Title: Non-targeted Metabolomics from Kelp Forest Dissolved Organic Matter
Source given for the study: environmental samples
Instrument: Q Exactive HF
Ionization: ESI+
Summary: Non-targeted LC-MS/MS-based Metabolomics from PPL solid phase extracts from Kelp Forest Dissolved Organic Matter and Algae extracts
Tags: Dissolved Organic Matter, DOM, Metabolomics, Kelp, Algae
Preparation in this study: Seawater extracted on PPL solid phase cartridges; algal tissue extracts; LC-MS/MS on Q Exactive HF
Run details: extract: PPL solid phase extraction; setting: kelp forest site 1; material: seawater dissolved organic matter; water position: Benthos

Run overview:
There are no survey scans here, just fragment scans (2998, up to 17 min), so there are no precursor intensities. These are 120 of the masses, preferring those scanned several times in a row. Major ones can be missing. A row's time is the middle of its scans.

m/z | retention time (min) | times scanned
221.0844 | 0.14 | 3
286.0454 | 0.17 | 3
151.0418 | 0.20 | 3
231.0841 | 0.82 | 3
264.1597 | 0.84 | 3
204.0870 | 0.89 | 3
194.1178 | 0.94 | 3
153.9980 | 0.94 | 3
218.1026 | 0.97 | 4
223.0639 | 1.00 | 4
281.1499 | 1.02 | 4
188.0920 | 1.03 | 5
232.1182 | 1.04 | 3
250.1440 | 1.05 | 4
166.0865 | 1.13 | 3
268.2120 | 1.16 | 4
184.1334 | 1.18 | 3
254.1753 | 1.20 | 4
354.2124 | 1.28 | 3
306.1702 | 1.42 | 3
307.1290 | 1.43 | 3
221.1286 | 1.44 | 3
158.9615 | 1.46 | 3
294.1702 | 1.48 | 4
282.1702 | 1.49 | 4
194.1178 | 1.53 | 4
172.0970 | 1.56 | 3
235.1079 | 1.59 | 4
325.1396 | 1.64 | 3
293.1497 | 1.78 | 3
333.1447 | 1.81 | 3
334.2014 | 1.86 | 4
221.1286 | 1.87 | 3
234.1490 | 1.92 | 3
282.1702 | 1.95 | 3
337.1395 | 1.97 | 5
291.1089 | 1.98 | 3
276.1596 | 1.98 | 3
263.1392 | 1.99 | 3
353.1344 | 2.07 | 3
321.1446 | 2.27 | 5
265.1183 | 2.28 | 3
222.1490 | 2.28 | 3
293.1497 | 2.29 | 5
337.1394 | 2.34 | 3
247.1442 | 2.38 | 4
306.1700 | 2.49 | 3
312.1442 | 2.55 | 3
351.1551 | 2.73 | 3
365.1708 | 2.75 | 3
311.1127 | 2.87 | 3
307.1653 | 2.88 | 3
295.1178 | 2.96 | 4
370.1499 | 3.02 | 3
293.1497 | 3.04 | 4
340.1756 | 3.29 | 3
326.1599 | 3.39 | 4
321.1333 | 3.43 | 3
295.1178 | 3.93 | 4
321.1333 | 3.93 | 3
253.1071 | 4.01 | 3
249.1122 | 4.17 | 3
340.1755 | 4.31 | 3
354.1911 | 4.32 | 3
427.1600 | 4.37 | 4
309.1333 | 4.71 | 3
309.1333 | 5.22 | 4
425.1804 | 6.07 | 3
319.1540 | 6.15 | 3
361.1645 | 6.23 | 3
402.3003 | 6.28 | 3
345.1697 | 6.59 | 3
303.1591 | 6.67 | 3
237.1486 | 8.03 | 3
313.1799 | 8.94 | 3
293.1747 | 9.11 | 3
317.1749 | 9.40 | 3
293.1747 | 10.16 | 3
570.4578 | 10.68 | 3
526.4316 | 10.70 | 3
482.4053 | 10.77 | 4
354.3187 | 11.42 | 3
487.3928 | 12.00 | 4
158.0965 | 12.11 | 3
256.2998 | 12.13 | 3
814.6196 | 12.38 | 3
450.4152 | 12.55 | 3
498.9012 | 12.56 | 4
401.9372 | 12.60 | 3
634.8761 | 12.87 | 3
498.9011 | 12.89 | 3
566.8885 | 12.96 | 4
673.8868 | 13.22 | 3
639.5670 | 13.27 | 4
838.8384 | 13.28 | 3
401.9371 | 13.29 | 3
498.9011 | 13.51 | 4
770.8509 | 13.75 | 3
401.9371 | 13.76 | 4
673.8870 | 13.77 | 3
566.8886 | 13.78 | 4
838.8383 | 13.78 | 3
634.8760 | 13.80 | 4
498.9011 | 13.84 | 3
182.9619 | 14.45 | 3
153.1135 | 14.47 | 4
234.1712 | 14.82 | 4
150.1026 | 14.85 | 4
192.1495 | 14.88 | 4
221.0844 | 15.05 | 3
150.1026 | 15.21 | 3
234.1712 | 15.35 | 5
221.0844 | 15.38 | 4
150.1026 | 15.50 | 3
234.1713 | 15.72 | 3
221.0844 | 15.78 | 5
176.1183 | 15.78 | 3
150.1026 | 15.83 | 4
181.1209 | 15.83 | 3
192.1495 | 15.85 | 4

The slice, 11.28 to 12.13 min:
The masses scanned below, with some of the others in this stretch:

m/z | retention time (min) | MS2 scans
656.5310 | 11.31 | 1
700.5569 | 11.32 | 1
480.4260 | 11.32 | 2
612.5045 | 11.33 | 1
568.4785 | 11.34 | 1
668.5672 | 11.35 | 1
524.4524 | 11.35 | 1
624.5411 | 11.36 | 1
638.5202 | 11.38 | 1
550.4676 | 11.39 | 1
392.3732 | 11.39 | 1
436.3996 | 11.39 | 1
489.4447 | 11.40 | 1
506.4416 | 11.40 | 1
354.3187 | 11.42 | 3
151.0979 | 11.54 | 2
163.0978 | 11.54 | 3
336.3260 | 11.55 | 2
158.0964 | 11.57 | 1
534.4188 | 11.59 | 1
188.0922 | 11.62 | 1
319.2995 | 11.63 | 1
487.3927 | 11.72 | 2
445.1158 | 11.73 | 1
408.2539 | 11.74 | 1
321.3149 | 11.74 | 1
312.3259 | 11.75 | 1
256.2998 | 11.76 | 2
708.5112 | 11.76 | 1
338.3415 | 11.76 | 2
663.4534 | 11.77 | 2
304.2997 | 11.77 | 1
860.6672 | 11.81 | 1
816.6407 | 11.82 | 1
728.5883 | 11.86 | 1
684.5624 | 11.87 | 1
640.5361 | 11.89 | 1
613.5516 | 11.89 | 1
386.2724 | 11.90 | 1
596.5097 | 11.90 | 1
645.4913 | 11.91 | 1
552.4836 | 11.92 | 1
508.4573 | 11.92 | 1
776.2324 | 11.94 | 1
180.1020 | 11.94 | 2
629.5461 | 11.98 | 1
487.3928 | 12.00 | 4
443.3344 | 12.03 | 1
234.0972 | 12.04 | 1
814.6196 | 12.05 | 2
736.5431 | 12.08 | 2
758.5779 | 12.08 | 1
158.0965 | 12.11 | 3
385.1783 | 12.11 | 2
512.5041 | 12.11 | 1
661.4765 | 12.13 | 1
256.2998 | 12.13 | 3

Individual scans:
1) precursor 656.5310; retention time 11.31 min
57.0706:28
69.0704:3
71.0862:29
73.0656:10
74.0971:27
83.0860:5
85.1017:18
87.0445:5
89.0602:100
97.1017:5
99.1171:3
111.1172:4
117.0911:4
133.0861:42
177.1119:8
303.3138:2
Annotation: Composition C34H74NO10+; not identified further. Class: Organooxygen compounds.
Peak formulas, by exact mass: m/z 117.0911 C6H13O2+ | m/z 97.1017 C7H13+ | m/z 87.0445 C4H7O2+ | m/z 85.1017 C6H13+ | m/z 83.0860 C6H11+ | m/z 73.0656 C4H9O+ | m/z 71.0862 C5H11+ | m/z 57.0706 C4H9+

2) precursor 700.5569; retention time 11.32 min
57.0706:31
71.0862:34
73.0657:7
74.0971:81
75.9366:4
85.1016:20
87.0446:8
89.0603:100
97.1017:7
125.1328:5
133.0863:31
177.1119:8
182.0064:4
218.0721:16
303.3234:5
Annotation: Composition C36H78NO11+; not identified further. Class: Organooxygen compounds.
Peak formulas, by exact mass: m/z 177.1119 C8H17O4+ | m/z 133.0863 C6H13O3+ | m/z 125.1328 C9H17+ | m/z 97.1017 C7H13+ | m/z 89.0603 C4H9O2+ | m/z 87.0446 C4H7O2+ | m/z 85.1016 C6H13+ | m/z 73.0657 C4H9O+ | m/z 71.0862 C5H11+ | m/z 57.0706 C4H9+

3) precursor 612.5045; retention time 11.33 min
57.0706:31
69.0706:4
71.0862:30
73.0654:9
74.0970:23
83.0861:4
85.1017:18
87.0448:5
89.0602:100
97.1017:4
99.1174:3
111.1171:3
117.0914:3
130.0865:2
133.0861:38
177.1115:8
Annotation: Composition C32H70NO9+; not identified further. Class: Organooxygen compounds.
Peak formulas, by exact mass: m/z 97.1017 C7H13+ | m/z 87.0448 C4H7O2+ | m/z 85.1017 C6H13+ | m/z 83.0861 C6H11+ | m/z 73.0654 C4H9O+ | m/z 71.0862 C5H11+ | m/z 57.0706 C4H9+

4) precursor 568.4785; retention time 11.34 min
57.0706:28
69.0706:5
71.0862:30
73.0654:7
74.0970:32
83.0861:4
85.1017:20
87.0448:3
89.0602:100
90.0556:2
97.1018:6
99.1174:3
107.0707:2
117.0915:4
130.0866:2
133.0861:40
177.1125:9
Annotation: Composition C30H66NO8+; not identified further. Class: Organooxygen compounds.
Peak formulas, by exact mass: m/z 97.1018 C7H13+ | m/z 85.1017 C6H13+ | m/z 73.0654 C4H9O+ | m/z 71.0862 C5H11+ | m/z 69.0706 C5H9+ | m/z 57.0706 C4H9+

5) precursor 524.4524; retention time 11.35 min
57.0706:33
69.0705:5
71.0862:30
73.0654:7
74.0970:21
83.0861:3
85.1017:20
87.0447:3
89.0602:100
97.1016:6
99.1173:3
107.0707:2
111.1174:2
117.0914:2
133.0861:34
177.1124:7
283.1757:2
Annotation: Composition C28H62NO7+; not identified further. Class: Organooxygen compounds.
Peak formulas, by exact mass: m/z 97.1016 C7H13+ | m/z 85.1017 C6H13+ | m/z 73.0654 C4H9O+ | m/z 71.0862 C5H11+ | m/z 69.0705 C5H9+ | m/z 57.0706 C4H9+

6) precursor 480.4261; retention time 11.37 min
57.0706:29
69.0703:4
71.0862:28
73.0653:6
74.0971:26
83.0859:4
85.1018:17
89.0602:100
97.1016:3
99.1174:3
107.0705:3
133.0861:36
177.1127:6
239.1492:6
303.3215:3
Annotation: Composition C26H58NO6+; not identified further. Class: Organooxygen compounds.
Peak formulas, by exact mass: m/z 239.1492 C10H23O6+ | m/z 85.1018 C6H13+ | m/z 73.0653 C4H9O+ | m/z 71.0862 C5H11+ | m/z 69.0703 C5H9+ | m/z 57.0706 C4H9+

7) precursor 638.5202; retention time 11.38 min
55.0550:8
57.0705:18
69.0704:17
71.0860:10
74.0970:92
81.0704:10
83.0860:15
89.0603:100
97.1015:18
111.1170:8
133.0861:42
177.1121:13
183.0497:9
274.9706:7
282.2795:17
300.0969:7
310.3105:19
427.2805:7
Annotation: Composition C34H72NO9+; not identified further.
Peak formulas, by exact mass: m/z 310.3105 C20H40NO+ | m/z 282.2795 C18H36NO+ | m/z 183.0497 C5H11O7+ | m/z 111.1170 C8H15+ | m/z 97.1015 C7H13+ | m/z 83.0860 C6H11+ | m/z 81.0704 C6H9+ | m/z 71.0860 C5H11+ | m/z 69.0704 C5H9+ | m/z 57.0705 C4H9+ | m/z 55.0550 C4H7+

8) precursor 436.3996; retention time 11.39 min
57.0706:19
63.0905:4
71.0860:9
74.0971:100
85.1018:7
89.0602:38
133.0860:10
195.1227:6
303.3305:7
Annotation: Composition C24H54NO5+; not identified further. Class: Organooxygen compounds.
Peak formulas, by exact mass: m/z 195.1227 C8H19O5+ | m/z 85.1018 C6H13+ | m/z 71.0860 C5H11+ | m/z 57.0706 C4H9+

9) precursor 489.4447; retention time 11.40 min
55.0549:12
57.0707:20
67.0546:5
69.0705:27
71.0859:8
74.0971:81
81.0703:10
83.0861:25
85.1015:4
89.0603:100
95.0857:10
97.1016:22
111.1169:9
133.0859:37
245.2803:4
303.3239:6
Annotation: By mass alone: 133.0859 C6H13O3+, 111.1169 C8H15+, 97.1016 C7H13+, 95.0857 C7H11+, 89.0603 C4H9O2+, 83.0861 C6H11+, 81.0703 C6H9+, 74.0971 C4H12N+, 71.0859 C5H11+, 69.0705 C5H9+, 67.0546 C5H7+. Commonly read as 133.0859 (polyethylene glycol unit), 89.0603 (polyethylene glycol unit), though other structures fit. Formula: undetermined. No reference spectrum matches.

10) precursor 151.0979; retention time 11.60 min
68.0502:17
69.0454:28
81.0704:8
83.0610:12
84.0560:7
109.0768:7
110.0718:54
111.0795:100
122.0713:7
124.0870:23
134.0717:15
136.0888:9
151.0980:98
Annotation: Composition C7H11N4+; not identified further.
Peak formulas, by exact mass: m/z 151.0980 precursor | m/z 134.0717 C7H8N3+ loss of NH3 | m/z 124.0870 C6H10N3+ loss of HCN | m/z 122.0713 C6H8N3+ loss of CH3N | m/z 110.0718 C5H8N3+ loss of C2H3N | m/z 109.0768 C6H9N2+ loss of CH2N2 | m/z 84.0560 C3H6N3+ loss of C4H5N | m/z 83.0610 C4H7N2+ loss of C3H4N2 | m/z 69.0454 C3H5N2+ loss of C4H6N2 | m/z 68.0502 C4H6N+ loss of C3H5N3

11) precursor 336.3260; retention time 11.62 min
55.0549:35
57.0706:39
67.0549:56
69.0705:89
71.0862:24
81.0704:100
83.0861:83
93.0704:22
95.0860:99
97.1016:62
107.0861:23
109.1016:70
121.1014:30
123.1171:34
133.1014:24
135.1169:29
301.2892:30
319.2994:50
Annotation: Tentatively the lipid FA 22:2 amide (C22H41NO, [M+H]+).
Peak formulas, by exact mass: m/z 319.2994 C22H39O+ loss of NH3 | m/z 301.2892 C22H37+ loss of H2O + NH3 | m/z 135.1169 C10H15+ | m/z 133.1014 C10H13+ | m/z 123.1171 C9H15+ | m/z 121.1014 C9H13+ | m/z 109.1016 C8H13+ | m/z 107.0861 C8H11+ | m/z 97.1016 C7H13+ | m/z 95.0860 C7H11+ | m/z 93.0704 C7H9+ | m/z 83.0861 C6H11+ | m/z 81.0704 C6H9+ | m/z 71.0862 C5H11+ | m/z 69.0705 C5H9+ | m/z 67.0549 C5H7+ | m/z 57.0706 C4H9+ | m/z 55.0549 C4H7+

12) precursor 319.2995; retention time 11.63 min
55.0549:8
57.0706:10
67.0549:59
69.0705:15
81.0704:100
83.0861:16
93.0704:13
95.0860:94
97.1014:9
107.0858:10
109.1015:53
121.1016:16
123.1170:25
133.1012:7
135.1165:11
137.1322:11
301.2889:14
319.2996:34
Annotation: Appears at about the same time as scan 11, and together they fit one molecule, C22H41NO, as [M+H]+ there and [M+H-NH3]+ here. That would make the ion C22H39O+.
Peak formulas, by exact mass: m/z 319.2996 precursor | m/z 301.2889 C22H37+ loss of H2O | m/z 137.1322 C10H17+ | m/z 135.1165 C10H15+ | m/z 133.1012 C10H13+ | m/z 123.1170 C9H15+ | m/z 121.1016 C9H13+ | m/z 109.1015 C8H13+ | m/z 107.0858 C8H11+ | m/z 97.1014 C7H13+ | m/z 95.0860 C7H11+ | m/z 93.0704 C7H9+ | m/z 83.0861 C6H11+ | m/z 81.0704 C6H9+ | m/z 69.0705 C5H9+ | m/z 67.0549 C5H7+ | m/z 57.0706 C4H9+ | m/z 55.0549 C4H7+

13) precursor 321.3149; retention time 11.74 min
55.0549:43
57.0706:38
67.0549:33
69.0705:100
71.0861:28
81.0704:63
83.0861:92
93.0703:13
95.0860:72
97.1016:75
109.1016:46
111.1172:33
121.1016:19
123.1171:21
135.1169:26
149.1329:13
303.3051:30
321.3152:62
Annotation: Composition C22H41O+; not identified further. Class: Fatty Acyls.
Peak formulas, by exact mass: m/z 321.3152 precursor | m/z 303.3051 C22H39+ loss of H2O | m/z 149.1329 C11H17+ | m/z 135.1169 C10H15+ | m/z 123.1171 C9H15+ | m/z 121.1016 C9H13+ | m/z 111.1172 C8H15+ | m/z 109.1016 C8H13+ | m/z 97.1016 C7H13+ | m/z 95.0860 C7H11+ | m/z 93.0703 C7H9+ | m/z 83.0861 C6H11+ | m/z 81.0704 C6H9+ | m/z 71.0861 C5H11+ | m/z 69.0705 C5H9+ | m/z 67.0549 C5H7+ | m/z 57.0706 C4H9+ | m/z 55.0549 C4H7+

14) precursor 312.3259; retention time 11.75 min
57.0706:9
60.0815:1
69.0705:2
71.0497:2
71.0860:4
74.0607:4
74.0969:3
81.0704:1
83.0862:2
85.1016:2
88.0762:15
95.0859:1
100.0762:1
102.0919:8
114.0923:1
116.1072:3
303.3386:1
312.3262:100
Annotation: Tentatively Icosanamide, CCCCCCCCCCCCCCCCCCCC(N)=O or a related isomer (C20H41NO, [M+H]+). Class: Fatty Acyls.
Structure candidates for C20H41NO [M+H]+, most likely first: Icosanamide, CCCCCCCCCCCCCCCCCCCC(N)=O 0.35 | other 0.65
Peak formulas, by exact mass: m/z 312.3262 precursor | m/z 116.1072 C6H14NO+ | m/z 114.0923 C6H12NO+ | m/z 102.0919 C5H12NO+ | m/z 100.0762 C5H10NO+ | m/z 95.0859 C7H11+ | m/z 88.0762 C4H10NO+ | m/z 85.1016 C6H13+ | m/z 83.0862 C6H11+ | m/z 81.0704 C6H9+ | m/z 74.0969 C4H12N+ | m/z 74.0607 C3H8NO+ | m/z 71.0860 C5H11+ | m/z 71.0497 C4H7O+ | m/z 69.0705 C5H9+ | m/z 60.0815 C3H10N+ | m/z 57.0706 C4H9+

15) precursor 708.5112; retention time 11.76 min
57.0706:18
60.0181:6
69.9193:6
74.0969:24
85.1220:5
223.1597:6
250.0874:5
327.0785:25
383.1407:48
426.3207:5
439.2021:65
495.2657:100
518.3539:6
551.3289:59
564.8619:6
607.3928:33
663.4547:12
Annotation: Neutral losses: C2H7N to 663.4547. By mass alone: 74.0969 C4H12N+. Formula: undetermined. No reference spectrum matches.

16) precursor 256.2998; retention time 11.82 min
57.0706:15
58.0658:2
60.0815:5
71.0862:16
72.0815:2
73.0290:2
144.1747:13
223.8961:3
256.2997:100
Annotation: Composition C17H38N+; not identified further. Class: Organonitrogen compounds.
Peak formulas, by exact mass: m/z 256.2997 precursor | m/z 144.1747 C9H22N+ | m/z 72.0815 C4H10N+ | m/z 71.0862 C5H11+ | m/z 60.0815 C3H10N+ | m/z 58.0658 C3H8N+ | m/z 57.0706 C4H9+

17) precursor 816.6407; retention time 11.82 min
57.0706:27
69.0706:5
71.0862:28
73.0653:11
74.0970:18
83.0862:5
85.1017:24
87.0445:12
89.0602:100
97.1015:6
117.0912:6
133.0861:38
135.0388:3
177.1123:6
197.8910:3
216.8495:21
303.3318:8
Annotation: Likely formula C42H86O13 ([M+NH4]+, ion C42H90NO13+). Class: Organooxygen compounds.
Structure candidates for C42H86O13 [M+NH4]+, most likely first: CCCCCCCCCCCCCCCCCCOCCOCCOCCOCCOCCOCCOCCOCCOCCOCCOCCOCCO 0.49 | other 0.51
Peak formulas, by exact mass: m/z 177.1123 C8H17O4+ | m/z 133.0861 C6H13O3+ | m/z 117.0912 C6H13O2+ | m/z 97.1015 C7H13+ | m/z 89.0602 C4H9O2+ | m/z 87.0445 C4H7O2+ | m/z 85.1017 C6H13+ | m/z 83.0862 C6H11+ | m/z 73.0653 C4H9O+ | m/z 71.0862 C5H11+ | m/z 69.0706 C5H9+ | m/z 57.0706 C4H9+

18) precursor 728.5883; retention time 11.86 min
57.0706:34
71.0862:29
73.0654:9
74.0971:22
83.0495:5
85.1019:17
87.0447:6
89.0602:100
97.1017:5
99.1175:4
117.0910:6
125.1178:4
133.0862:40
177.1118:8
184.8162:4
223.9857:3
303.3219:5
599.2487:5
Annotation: Composition C38H82NO11+; not identified further. Class: Organooxygen compounds.
Peak formulas, by exact mass: m/z 117.0910 C6H13O2+ | m/z 99.1175 C7H15+ | m/z 97.1017 C7H13+ | m/z 87.0447 C4H7O2+ | m/z 85.1019 C6H13+ | m/z 83.0495 C5H7O+ | m/z 73.0654 C4H9O+ | m/z 71.0862 C5H11+ | m/z 57.0706 C4H9+

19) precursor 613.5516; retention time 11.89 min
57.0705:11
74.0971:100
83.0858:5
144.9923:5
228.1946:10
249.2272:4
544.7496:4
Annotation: By mass alone: 83.0858 C6H11+, 74.0971 C4H12N+, 57.0705 C4H9+. Tentative formulas, best first: C36H73N2O5+, score 0.42. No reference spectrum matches.

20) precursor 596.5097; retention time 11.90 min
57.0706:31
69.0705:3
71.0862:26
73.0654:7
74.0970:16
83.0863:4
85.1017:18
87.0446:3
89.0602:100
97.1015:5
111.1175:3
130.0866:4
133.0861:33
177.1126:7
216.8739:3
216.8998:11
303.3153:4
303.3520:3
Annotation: Likely formula C32H66O8 ([M+NH4]+, ion C32H70NO8+). Class: Organooxygen compounds.
Structure candidates for C32H66O8 [M+NH4]+, most likely first: CCCCCCCCCCCCCCCCCCOCCOCCOCCOCCOCCOCCOCCO 0.51 | other 0.49
Peak formulas, by exact mass: m/z 97.1015 C7H13+ | m/z 85.1017 C6H13+ | m/z 73.0654 C4H9O+ | m/z 71.0862 C5H11+ | m/z 57.0706 C4H9+

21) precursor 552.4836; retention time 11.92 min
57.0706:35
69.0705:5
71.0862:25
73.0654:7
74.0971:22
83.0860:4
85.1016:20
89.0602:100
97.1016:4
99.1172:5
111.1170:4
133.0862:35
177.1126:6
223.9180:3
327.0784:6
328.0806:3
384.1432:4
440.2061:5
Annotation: Composition C30H66NO7+; not identified further. Class: Organooxygen compounds.
Peak formulas, by exact mass: m/z 99.1172 C7H15+ | m/z 85.1016 C6H13+ | m/z 83.0860 C6H11+ | m/z 73.0654 C4H9O+ | m/z 71.0862 C5H11+ | m/z 69.0705 C5H9+ | m/z 57.0706 C4H9+

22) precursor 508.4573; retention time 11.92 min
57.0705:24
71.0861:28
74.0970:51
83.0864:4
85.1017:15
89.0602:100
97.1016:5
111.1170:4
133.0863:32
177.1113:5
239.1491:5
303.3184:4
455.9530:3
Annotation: Composition C28H62NO6+; not identified further. Class: Organooxygen compounds.
Peak formulas, by exact mass: m/z 239.1491 C10H23O6+ | m/z 97.1016 C7H13+ | m/z 85.1017 C6H13+ | m/z 71.0861 C5H11+ | m/z 57.0705 C4H9+

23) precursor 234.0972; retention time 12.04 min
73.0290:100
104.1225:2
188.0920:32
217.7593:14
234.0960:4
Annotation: Likely formula C9H15NO6 ([M+H]+, ion C9H16NO6+).
Peak formulas, by exact mass: m/z 234.0960 precursor | m/z 188.0920 C8H14NO4+ loss of CH2O2 | m/z 73.0290 C3H5O2+

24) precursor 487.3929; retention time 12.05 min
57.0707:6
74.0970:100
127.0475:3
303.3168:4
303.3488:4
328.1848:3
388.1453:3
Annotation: By mass alone: 74.0970 C4H12N+. Tentative formulas, best first: C27H55N2O3S+, score 0.18. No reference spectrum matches.

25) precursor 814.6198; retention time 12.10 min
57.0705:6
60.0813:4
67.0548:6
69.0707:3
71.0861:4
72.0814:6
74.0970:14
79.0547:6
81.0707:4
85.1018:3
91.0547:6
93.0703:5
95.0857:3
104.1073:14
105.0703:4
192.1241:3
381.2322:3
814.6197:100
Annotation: By mass alone: 105.0703 C8H9+, 104.1073 C5H14NO+, 95.0857 C7H11+, 93.0703 C7H9+, 91.0547 C7H7+, 85.1018 C6H13+, 79.0547 C6H7+, 74.0970 C4H12N+, 72.0814 C4H10N+, 71.0861 C5H11+, 67.0548 C5H7+, 60.0813 C3H10N+, 57.0705 C4H9+. Commonly read as 104.1073 (choline), 91.0547 (benzyl or tropylium), though other structures fit. Formula: undetermined. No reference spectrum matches.

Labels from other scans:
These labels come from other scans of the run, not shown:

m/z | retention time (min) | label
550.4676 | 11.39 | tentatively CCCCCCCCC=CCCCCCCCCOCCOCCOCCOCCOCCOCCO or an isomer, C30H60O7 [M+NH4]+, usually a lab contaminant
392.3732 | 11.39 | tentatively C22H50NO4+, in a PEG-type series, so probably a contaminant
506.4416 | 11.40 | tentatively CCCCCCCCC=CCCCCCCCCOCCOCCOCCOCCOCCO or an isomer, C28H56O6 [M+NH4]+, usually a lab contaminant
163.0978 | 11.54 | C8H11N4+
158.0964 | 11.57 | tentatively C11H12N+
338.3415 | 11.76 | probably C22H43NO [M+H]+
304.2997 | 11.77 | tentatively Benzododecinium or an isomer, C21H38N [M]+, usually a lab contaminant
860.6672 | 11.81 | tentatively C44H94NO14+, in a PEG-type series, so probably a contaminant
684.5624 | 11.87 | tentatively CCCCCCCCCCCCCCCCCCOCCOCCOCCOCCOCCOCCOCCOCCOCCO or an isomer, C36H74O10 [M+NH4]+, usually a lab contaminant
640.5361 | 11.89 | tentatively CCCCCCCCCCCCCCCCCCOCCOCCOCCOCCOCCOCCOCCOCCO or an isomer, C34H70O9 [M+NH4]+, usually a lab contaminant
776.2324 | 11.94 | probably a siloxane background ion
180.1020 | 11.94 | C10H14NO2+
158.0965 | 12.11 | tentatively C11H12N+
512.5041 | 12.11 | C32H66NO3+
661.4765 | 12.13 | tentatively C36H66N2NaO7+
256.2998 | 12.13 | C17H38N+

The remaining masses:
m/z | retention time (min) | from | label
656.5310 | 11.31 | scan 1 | C34H74NO10+, in a PEG-type series, so probably a contaminant
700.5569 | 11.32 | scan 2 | C36H78NO11+, in a PEG-type series, so probably a contaminant
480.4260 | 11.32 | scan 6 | C26H58NO6+, in a PEG-type series, so probably a contaminant
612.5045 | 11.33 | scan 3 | C32H70NO9+, in a PEG-type series, so probably a contaminant
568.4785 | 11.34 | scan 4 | C30H66NO8+, in a PEG-type series, so probably a contaminant
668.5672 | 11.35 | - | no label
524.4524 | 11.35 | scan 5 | C28H62NO7+, in a PEG-type series, so probably a contaminant
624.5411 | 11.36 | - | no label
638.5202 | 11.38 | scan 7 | C34H72NO9+, in a PEG-type series, so probably a contaminant
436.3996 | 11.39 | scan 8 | C24H54NO5+, in a PEG-type series, so probably a contaminant
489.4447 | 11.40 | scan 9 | no label
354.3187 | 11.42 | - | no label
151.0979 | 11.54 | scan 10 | C7H11N4+
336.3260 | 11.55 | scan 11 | tentatively FA 22:2 amide, C22H41NO [M+H]+, usually a lab contaminant
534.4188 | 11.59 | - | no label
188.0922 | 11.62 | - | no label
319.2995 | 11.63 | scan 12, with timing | probably [M+H-NH3]+ of the molecule that gives 336.3260 (tentatively FA 22:2 amide), usually a lab contaminant
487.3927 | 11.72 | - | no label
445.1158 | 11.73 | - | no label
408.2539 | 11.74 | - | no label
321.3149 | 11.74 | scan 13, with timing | probably [M+H-NH3]+ of the molecule that gives 338.3415 (C22H43NO)
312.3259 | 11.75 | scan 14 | tentatively Icosanamide or an isomer, C20H41NO [M+H]+
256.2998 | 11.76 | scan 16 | C17H38N+
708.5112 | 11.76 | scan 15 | no label
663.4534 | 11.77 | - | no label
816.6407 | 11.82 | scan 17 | probably C42H86O13 [M+NH4]+, in a PEG-type series, so probably a contaminant
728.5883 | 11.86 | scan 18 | C38H82NO11+, in a PEG-type series, so probably a contaminant
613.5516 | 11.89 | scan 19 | no label
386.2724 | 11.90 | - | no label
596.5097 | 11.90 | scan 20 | probably C32H66O8 [M+NH4]+, in a PEG-type series, so probably a contaminant
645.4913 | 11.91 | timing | probably [M+Na]+ of the molecule that gives 640.5361 (tentatively CCCCCCCCCCCCCCCCCCOCCOCCOCCOCCOCCOCCOCCOCCO or an isomer), usually a lab contaminant
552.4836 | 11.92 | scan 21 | C30H66NO7+, in a PEG-type series, so probably a contaminant
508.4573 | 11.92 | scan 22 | C28H62NO6+, in a PEG-type series, so probably a contaminant
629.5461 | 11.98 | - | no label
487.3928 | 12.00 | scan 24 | no label
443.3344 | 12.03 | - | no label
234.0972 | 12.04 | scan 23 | probably C9H15NO6 [M+H]+
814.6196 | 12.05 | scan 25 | no label
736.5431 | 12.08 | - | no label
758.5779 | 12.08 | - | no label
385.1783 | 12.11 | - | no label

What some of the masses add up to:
- At 11.55 min, 2 masses probably come from one molecule, tentatively FA 22:2 amide (C22H41NO), usually a lab contaminant: 336.3260 [M+H]+ and 319.2995 [M+H-NH3]+.
- At 11.76 min, 2 masses probably come from one molecule, C22H43NO: 338.3415 [M+H]+ and 321.3149 [M+H-NH3]+.
- At 11.89 min, 2 masses probably come from one molecule, tentatively CCCCCCCCCCCCCCCCCCOCCOCCOCCOCCOCCOCCOCCOCCO or an isomer (C34H70O9), usually a lab contaminant: 640.5361 [M+NH4]+ and 645.4913 [M+Na]+.